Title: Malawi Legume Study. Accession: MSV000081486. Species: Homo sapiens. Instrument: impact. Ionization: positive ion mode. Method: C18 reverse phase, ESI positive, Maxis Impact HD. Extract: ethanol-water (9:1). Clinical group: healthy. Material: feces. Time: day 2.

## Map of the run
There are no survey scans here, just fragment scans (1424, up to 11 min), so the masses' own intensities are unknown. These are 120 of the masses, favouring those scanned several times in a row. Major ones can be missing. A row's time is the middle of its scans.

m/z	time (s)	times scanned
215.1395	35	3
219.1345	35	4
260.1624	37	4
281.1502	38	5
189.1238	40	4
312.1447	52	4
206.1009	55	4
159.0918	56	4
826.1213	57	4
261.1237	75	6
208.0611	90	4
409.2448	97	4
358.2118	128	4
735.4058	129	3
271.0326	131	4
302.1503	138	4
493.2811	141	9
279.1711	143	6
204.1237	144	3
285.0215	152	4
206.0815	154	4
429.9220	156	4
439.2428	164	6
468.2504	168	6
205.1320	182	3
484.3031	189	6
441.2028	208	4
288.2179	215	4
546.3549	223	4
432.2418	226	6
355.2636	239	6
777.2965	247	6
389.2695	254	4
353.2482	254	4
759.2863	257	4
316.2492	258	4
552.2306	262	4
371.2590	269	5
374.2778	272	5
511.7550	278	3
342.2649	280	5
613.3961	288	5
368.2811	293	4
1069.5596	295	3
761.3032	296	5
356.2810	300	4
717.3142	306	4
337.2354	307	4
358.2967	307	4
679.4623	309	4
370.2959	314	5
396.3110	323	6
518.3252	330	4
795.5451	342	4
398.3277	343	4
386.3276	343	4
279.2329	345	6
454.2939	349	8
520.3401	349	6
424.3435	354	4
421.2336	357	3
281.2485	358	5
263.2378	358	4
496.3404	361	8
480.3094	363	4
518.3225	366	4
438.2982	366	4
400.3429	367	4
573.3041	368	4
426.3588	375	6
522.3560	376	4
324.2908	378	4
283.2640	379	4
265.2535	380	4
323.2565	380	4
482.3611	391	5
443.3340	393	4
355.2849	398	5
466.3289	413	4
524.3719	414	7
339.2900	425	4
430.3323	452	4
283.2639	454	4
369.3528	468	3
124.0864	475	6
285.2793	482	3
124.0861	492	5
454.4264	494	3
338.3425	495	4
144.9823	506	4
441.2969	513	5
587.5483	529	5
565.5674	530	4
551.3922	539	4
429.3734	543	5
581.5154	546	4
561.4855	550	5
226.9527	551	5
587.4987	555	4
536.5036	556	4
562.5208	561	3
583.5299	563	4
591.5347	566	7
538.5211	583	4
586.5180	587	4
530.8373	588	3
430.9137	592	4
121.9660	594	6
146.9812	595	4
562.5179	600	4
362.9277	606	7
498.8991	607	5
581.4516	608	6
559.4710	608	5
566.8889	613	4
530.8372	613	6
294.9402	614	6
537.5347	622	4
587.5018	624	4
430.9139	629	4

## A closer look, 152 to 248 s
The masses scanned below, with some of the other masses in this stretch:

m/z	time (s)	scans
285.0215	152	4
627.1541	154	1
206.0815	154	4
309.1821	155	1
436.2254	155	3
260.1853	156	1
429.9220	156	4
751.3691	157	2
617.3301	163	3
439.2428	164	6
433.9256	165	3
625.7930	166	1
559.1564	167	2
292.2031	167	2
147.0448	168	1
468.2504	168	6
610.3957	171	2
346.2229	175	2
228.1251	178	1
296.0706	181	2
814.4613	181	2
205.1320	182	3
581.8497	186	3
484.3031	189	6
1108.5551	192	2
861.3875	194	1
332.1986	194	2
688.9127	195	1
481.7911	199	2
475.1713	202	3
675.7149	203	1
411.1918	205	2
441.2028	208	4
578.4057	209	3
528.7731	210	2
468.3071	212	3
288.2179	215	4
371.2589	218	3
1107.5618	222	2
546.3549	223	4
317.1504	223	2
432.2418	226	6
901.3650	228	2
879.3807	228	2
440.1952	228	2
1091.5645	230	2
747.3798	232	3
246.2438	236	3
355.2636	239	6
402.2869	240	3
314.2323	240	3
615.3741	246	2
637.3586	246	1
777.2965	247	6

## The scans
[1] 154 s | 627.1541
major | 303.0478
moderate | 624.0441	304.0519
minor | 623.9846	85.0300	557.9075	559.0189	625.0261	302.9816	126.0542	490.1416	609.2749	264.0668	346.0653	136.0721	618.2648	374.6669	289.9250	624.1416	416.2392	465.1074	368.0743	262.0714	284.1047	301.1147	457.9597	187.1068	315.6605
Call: The ion is C27H31O17+. A better scan would help confirm this.

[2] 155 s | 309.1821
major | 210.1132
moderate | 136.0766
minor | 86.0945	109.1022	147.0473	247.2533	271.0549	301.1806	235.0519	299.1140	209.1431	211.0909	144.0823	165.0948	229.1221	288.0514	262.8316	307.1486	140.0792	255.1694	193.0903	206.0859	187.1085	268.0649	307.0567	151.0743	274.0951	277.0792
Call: C16H25N2O4+; most likely C16H24N2O4 as [M+H]+. No structure assigned. Estimated probability 0.82.
Peak assignments: 255.1694 C13H23N2O3+ loss of C3H2O | 229.1221 C15H17O2+ | 210.1132 C11H16NO3+ loss of C5H9NO | 187.1085 C8H15N2O3+ | 144.0823 C10H10N+ | 136.0766 C8H10NO+ | 109.1022 C8H13+
Ranked candidates for C16H24N2O4 [M+H]+: CCCC(N)C(=O)NC(Cc1ccc(O)cc1)C(=O)OCC (14%) | COC(=O)C(Cc1ccc(O)cc1)NC(=O)C(N)CC(C)C (3%) | COC(=O)C(NC(=O)C(N)C(C)C)C(C)c1ccc(O)cc1 (3%) | not listed (80%)

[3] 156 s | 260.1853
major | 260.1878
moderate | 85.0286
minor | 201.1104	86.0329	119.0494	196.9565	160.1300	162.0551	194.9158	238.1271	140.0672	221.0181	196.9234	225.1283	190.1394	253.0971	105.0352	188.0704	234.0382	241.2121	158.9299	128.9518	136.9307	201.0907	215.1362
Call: The ion is C13H26NO4+. A better scan would help confirm this.

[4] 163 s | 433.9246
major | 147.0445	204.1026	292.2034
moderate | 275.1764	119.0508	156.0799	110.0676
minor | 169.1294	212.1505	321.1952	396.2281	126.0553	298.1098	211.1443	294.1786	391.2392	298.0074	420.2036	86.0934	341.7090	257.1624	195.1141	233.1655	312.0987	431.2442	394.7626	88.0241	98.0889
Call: Not annotated.

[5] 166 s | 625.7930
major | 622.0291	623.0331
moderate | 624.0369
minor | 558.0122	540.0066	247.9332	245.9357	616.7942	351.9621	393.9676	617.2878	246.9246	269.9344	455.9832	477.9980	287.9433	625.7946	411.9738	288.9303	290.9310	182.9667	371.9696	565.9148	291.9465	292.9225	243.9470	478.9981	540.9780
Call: Reads as inorganic or metal-containing ion. A better scan would help confirm this. Estimated probability 0.51.

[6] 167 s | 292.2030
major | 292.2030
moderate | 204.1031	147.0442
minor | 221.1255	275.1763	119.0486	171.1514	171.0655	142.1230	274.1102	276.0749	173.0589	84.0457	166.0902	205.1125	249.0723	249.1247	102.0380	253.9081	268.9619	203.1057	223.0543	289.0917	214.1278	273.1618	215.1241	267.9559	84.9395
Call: Tentative composition C16H26N3O2+. Estimated probability 0.55.
Peak assignments: 292.2030 C16H26N3O2+ (precursor) | 275.1763 C16H23N2O2+ loss of NH3 | 204.1031 C12H14NO2+ loss of C4H12N2 | 147.0442 C9H7O2+ | 142.1230 C8H16NO+ | 119.0486 C8H7O+ | 84.0457 C4H6NO+
Ranked candidates for C16H25N3O2 [M+H]+: NCCCCNCCCNC(=O)C=Cc1ccc(O)cc1 (in silico) (6%) | CC(=O)c1cccc(C(=O)NCCCNCCCCN)c1 (in silico) (4%) | p-Coumaroyl spermidine, NCCCNCCCCNC(=O)C=Cc1ccc(O)cc1 (4%) | NCCCCNCCCNC(=O)C=Cc1cccc(O)c1 (in silico) (3%) | not listed (83%)

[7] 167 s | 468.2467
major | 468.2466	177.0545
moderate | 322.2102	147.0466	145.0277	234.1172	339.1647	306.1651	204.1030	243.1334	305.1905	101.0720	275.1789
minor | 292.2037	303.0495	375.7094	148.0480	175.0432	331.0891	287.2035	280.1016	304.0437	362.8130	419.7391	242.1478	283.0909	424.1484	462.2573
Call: By mass alone: 101.0720 C4H9N2O+.

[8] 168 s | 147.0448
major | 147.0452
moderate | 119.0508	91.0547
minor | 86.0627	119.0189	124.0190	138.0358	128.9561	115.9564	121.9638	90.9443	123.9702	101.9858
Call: The ion is C9H7O2+.

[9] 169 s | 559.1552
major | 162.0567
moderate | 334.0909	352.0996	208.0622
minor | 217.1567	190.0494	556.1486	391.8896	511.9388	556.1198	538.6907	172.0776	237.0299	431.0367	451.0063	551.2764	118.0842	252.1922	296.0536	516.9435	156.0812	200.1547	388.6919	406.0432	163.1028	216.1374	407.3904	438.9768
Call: By mass alone: 156.0812 C11H10N+.

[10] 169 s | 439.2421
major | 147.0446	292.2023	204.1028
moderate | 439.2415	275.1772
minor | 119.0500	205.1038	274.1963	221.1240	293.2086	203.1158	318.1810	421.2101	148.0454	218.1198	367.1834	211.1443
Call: Likely Dicoumaroyl Spermidine, O=C(C=Cc1ccc(O)cc1)NCCCCNCCCNC(=O)C=Cc1ccc(O)cc1 or a close isomer (C25H31N3O4, [M+H]+). The selected precursor is its M+1 isotope peak. Estimated probability 0.74.

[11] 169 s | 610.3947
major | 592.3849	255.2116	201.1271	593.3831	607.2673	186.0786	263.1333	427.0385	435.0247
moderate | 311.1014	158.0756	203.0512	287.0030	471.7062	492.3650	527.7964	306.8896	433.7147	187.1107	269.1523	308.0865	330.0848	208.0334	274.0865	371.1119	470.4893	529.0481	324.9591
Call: Tentative composition C33H56NO9+. A better scan would help confirm this. Much of the strong signal is not assigned to this ion.

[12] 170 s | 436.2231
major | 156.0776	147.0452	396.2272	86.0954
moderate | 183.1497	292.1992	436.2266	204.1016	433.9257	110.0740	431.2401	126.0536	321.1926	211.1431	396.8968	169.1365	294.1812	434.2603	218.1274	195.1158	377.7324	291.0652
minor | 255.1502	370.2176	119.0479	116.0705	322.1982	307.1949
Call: The ion is C25H30N3O4+. A better scan would help confirm this. Estimated probability 0.92.
Peak assignments: 436.2266 C25H30N3O4+ (precursor) | 307.1949 C21H25NO+• | 294.1812 C15H24N3O3+ | 291.0652 C18H11O4+ | 255.1502 C16H19N2O+ | 204.1016 C12H14NO2+ | 183.1497 C10H19N2O+ | 156.0776 C6H10N3O2+ | 147.0452 C9H7O2+ | 119.0479 C6H5N3+• | 116.0705 C5H10NO2+
Ranked candidates for C25H29N3O4 [M+H]+: Cadabicine, O=C1C=Cc2ccc(O)c(c2)Oc2ccc(cc2)C=CC(=O)NCCCNCCCCN1 (7%) | O=C1C=Cc2ccc(cc2)Oc2cc(ccc2O)C=CC(=O)NCCCNCCCCN1 (in silico) (4%) | not listed (89%)

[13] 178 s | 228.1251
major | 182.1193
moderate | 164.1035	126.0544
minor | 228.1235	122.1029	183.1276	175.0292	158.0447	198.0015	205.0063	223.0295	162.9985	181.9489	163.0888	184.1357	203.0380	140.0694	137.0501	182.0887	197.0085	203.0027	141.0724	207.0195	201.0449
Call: C11H18NO4+; most likely C11H17NO4 as [M+H]+. No structure assigned. Estimated probability 0.90. Likely class: Carboxylic acids and derivatives. A better scan would help confirm this.
Peak assignments: 228.1235 C11H18NO4+ (precursor) | 182.1193 C10H16NO2+ loss of CH2O2 | 158.0447 C6H8NO4+ loss of C5H10 | 126.0544 C6H8NO2+
Ranked candidates for C11H17NO4 [M+H]+: 2-(2,6-dioxopiperidin-1-yl)-4-methylpentanoic acid, CC(C)CC(C(=O)O)N1C(=O)CCCC1=O (13%) | 2-(2,6-dioxopiperidin-1-yl)-3-methylpentanoic acid, CCC(C)C(C(=O)O)N1C(=O)CCCC1=O (12%) | 2-(2,6-dioxopiperidin-1-yl)hexanoic acid, CCCCC(C(=O)O)N1C(=O)CCCC1=O (7%) | not listed (68%)

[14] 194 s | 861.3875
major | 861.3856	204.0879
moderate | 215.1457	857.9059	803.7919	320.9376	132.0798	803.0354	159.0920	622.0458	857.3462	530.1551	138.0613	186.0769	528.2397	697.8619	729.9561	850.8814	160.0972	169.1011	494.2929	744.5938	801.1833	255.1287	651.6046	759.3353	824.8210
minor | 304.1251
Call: By mass alone: 169.1011 C13H13+, 159.0920 C10H11N2+.

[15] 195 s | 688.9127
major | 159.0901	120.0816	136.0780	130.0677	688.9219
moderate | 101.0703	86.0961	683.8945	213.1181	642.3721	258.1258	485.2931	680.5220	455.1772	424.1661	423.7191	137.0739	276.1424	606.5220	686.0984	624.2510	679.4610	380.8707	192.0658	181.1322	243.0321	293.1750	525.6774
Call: By mass alone: 120.0816 C8H10N+, 101.0703 C4H9N2O+, 86.0961 C5H12N+.

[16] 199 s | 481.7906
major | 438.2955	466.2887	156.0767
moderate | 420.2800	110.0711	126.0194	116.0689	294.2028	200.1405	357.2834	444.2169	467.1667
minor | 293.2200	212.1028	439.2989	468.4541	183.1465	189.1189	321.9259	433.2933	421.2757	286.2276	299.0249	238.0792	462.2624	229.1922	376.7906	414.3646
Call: By mass alone: 156.0767 C6H10N3O2+, 126.0194 C5H4NO3+, 110.0711 C5H8N3+.

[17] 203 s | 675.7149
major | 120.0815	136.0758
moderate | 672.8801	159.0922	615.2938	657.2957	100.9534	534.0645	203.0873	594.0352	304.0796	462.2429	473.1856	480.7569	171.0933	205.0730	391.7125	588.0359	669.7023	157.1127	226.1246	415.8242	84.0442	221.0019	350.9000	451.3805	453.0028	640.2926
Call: By mass alone: 159.0922 C10H11N2+, 120.0815 C8H10N+, 84.0442 C4H6NO+.

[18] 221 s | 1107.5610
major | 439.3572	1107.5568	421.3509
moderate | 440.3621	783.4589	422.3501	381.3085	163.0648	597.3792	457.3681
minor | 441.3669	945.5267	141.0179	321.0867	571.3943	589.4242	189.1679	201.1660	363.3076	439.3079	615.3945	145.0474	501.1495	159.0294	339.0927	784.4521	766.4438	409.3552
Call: [M+H]+ of C53H86O24; a weak lead is CC1(C)CC2C3=CCC4C5(C)CCC(OC6OC(C(=O)O)C(O)C(O)C6OC6OC(CO)C(O)C(O)C6OC6OC(CO)C(O)C(O)C6O)C(C)(CO)C5CCC4(C)C3(C)CCC2(C)C(OC2OCC(O)C(O)C2O)C1O or something close to it. Estimated probability 0.52.
Peak assignments: 1107.5568 C53H87O24+ (precursor) | 457.3681 C30H49O3+ | 439.3572 C30H47O2+ | 439.3079 C25H43O6+ | 421.3509 C23H49O6+ | 363.3076 C27H39+ | 339.0927 C12H19O11+ | 159.0294 C6H7O5+ | 141.0179 C6H5O4+
Ranked candidates for C53H86O24 [M+H]+: CC1(C)CC2C3=CCC4C5(C)CCC(OC6OC(C(=O)O)C(O)C(O)C6OC6OC(CO)C(O)C(O)C6OC6OC(CO)C(O)C(O)C6O)C(C)(CO)C5CCC4(C)C3(C)CCC2(C)C(OC2OCC(O)C(O)C2O)C1O (12%) | Soyasaponin A2, CC1(C)CC2C3=CCC4C5(C)CCC(OC6OC(C(=O)O)C(O)C(O)C6OC6OC(CO)C(O)C(O)C6O)C(C)(CO)C5CCC4(C)C3(C)CCC2(C)C(OC2OCC(O)C(OC3OC(CO)C(O)C(O)C3O)C2O)C1O (9%) | CC1(C)CC2C3=CCC4C5(C)CCC(OC6OC(C(=O)O)C(O)C(O)C6OC6OC(CO)C(O)C(O)C6O)C(C)(CO)C5CCC4(C)C3(C)CCC2(C)C(OC2OCC(O)C(O)C2OC2OC(CO)C(O)C(O)C2O)C1O (5%) | not listed (74%)

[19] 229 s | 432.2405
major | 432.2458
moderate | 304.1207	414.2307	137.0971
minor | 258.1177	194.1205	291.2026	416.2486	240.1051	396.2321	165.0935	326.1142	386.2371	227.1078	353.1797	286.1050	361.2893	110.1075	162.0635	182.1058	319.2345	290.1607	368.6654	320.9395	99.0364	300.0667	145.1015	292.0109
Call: Mass differences fit H2O to 414.2307, CH2O2 to 386.2371. By mass alone: 145.1015 C11H13+, 137.0971 C9H13O+.

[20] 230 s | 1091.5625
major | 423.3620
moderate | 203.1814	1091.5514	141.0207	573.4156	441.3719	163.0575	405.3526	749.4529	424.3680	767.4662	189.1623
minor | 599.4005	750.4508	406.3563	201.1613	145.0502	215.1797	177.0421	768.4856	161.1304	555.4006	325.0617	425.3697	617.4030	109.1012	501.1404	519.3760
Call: Likely CC1(C)CC2C3=CCC4C5(C)CCC(OC6OC(C(=O)O)C(O)C(O)C6OC6OC(CO)C(O)C(O)C6OC6OC(CO)C(O)C(O)C6O)C(C)(CO)C5CCC4(C)C3(C)CCC2(C)CC1OC1OCC(O)C(O)C1O or a close isomer (C53H86O23, [M+H]+). Estimated probability 0.74. Likely class: Prenol lipids.
Peak assignments: 767.4662 C34H71O18+ | 617.4030 C36H57O8+ | 501.1404 C25H25O11+ | 441.3719 C30H49O2+ | 423.3620 C30H47O+ | 405.3526 C30H45+ | 215.1797 C16H23+ | 203.1814 C15H23+ | 145.0502 C6H9O4+ | 109.1012 C8H13+
Ranked candidates for C53H86O23 [M+H]+: CC1(C)CC2C3=CCC4C5(C)CCC(OC6OC(C(=O)O)C(O)C(O)C6OC6OC(CO)C(O)C(O)C6OC6OC(CO)C(O)C(O)C6O)C(C)(CO)C5CCC4(C)C3(C)CCC2(C)CC1OC1OCC(O)C(O)C1O (23%) | Kudzusaponin SA3, CC1OC(OC2C(OC3C(OC4CCC5(C)C(CCC6(C)C5CC=C5C7CC(C)(C)C(O)C(OC8OCC(O)C(O)C8O)C7(C)CCC56C)C4(C)CO)OC(C(=O)O)C(O)C3O)OC(CO)C(O)C2O)C(O)C(O)C1O (8%) | not listed (69%)

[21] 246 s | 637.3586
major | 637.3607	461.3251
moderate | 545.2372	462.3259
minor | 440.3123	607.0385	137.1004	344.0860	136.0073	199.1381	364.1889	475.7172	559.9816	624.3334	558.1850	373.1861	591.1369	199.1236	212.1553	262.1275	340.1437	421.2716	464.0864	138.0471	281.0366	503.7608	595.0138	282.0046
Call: Tentative composition C32H54NaO11+. A better scan would help confirm this.

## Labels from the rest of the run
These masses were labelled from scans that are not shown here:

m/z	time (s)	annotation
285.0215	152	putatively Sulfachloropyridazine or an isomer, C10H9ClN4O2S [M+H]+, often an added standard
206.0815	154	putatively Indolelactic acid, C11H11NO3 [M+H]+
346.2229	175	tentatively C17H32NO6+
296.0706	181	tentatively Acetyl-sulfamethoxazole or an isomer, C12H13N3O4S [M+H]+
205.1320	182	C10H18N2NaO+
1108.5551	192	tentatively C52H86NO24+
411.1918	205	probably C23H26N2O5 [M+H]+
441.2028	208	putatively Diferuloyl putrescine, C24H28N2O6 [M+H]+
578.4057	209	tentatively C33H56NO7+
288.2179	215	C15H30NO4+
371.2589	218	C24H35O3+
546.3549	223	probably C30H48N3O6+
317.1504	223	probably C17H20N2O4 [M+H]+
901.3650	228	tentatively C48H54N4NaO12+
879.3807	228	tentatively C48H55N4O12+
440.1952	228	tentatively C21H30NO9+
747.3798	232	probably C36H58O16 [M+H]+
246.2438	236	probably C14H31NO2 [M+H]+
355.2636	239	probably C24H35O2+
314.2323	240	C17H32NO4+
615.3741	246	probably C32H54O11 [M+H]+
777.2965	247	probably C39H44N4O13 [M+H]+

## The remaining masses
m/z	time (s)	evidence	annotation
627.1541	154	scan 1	probably C27H31O17+
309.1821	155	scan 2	probably C16H24N2O4 [M+H]+
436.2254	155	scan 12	probably C25H30N3O4+
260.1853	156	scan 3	probably C13H26NO4+
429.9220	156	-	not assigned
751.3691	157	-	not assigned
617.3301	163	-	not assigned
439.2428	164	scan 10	perhaps an isotope peak of C25H32N3O4+
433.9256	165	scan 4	not assigned
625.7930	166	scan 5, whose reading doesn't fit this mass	not assigned
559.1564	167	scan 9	not assigned
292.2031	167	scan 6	tentatively C16H26N3O2+
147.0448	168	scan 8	probably C9H7O2+
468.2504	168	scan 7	not assigned
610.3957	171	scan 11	tentatively C33H56NO9+ (the spectrum may be mixed)
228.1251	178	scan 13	probably C11H17NO4 [M+H]+
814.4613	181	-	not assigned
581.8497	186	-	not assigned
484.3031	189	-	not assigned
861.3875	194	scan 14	not assigned
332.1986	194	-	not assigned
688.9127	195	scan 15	not assigned
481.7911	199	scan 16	not assigned
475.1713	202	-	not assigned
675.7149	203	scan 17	not assigned
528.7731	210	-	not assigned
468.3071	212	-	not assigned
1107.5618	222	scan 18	tentatively CC1(C)CC2C3=CCC4C5(C)CCC(OC6OC(C(=O)O)C(O)C(O)C6OC6OC(CO)C(O)C(O)C6OC6OC(CO)C(O)C(O)C6O)C(C)(CO)C5CCC4(C)C3(C)CCC2(C)C(OC2OCC(O)C(O)C2O)C1O or an isomer, C53H86O24 [M+H]+
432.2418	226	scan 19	not assigned
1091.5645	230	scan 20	likely CC1(C)CC2C3=CCC4C5(C)CCC(OC6OC(C(=O)O)C(O)C(O)C6OC6OC(CO)C(O)C(O)C6OC6OC(CO)C(O)C(O)C6O)C(C)(CO)C5CCC4(C)C3(C)CCC2(C)CC1OC1OCC(O)C(O)C1O or an isomer, C53H86O23 [M+H]+
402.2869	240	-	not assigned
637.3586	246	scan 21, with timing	probably [M+Na]+ of the molecule that gives 615.3741 (C32H54O11)

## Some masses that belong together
- At 246 s, 2 masses probably come from one molecule, C32H54O11: 615.3741 [M+H]+ and 637.3586 [M+Na]+.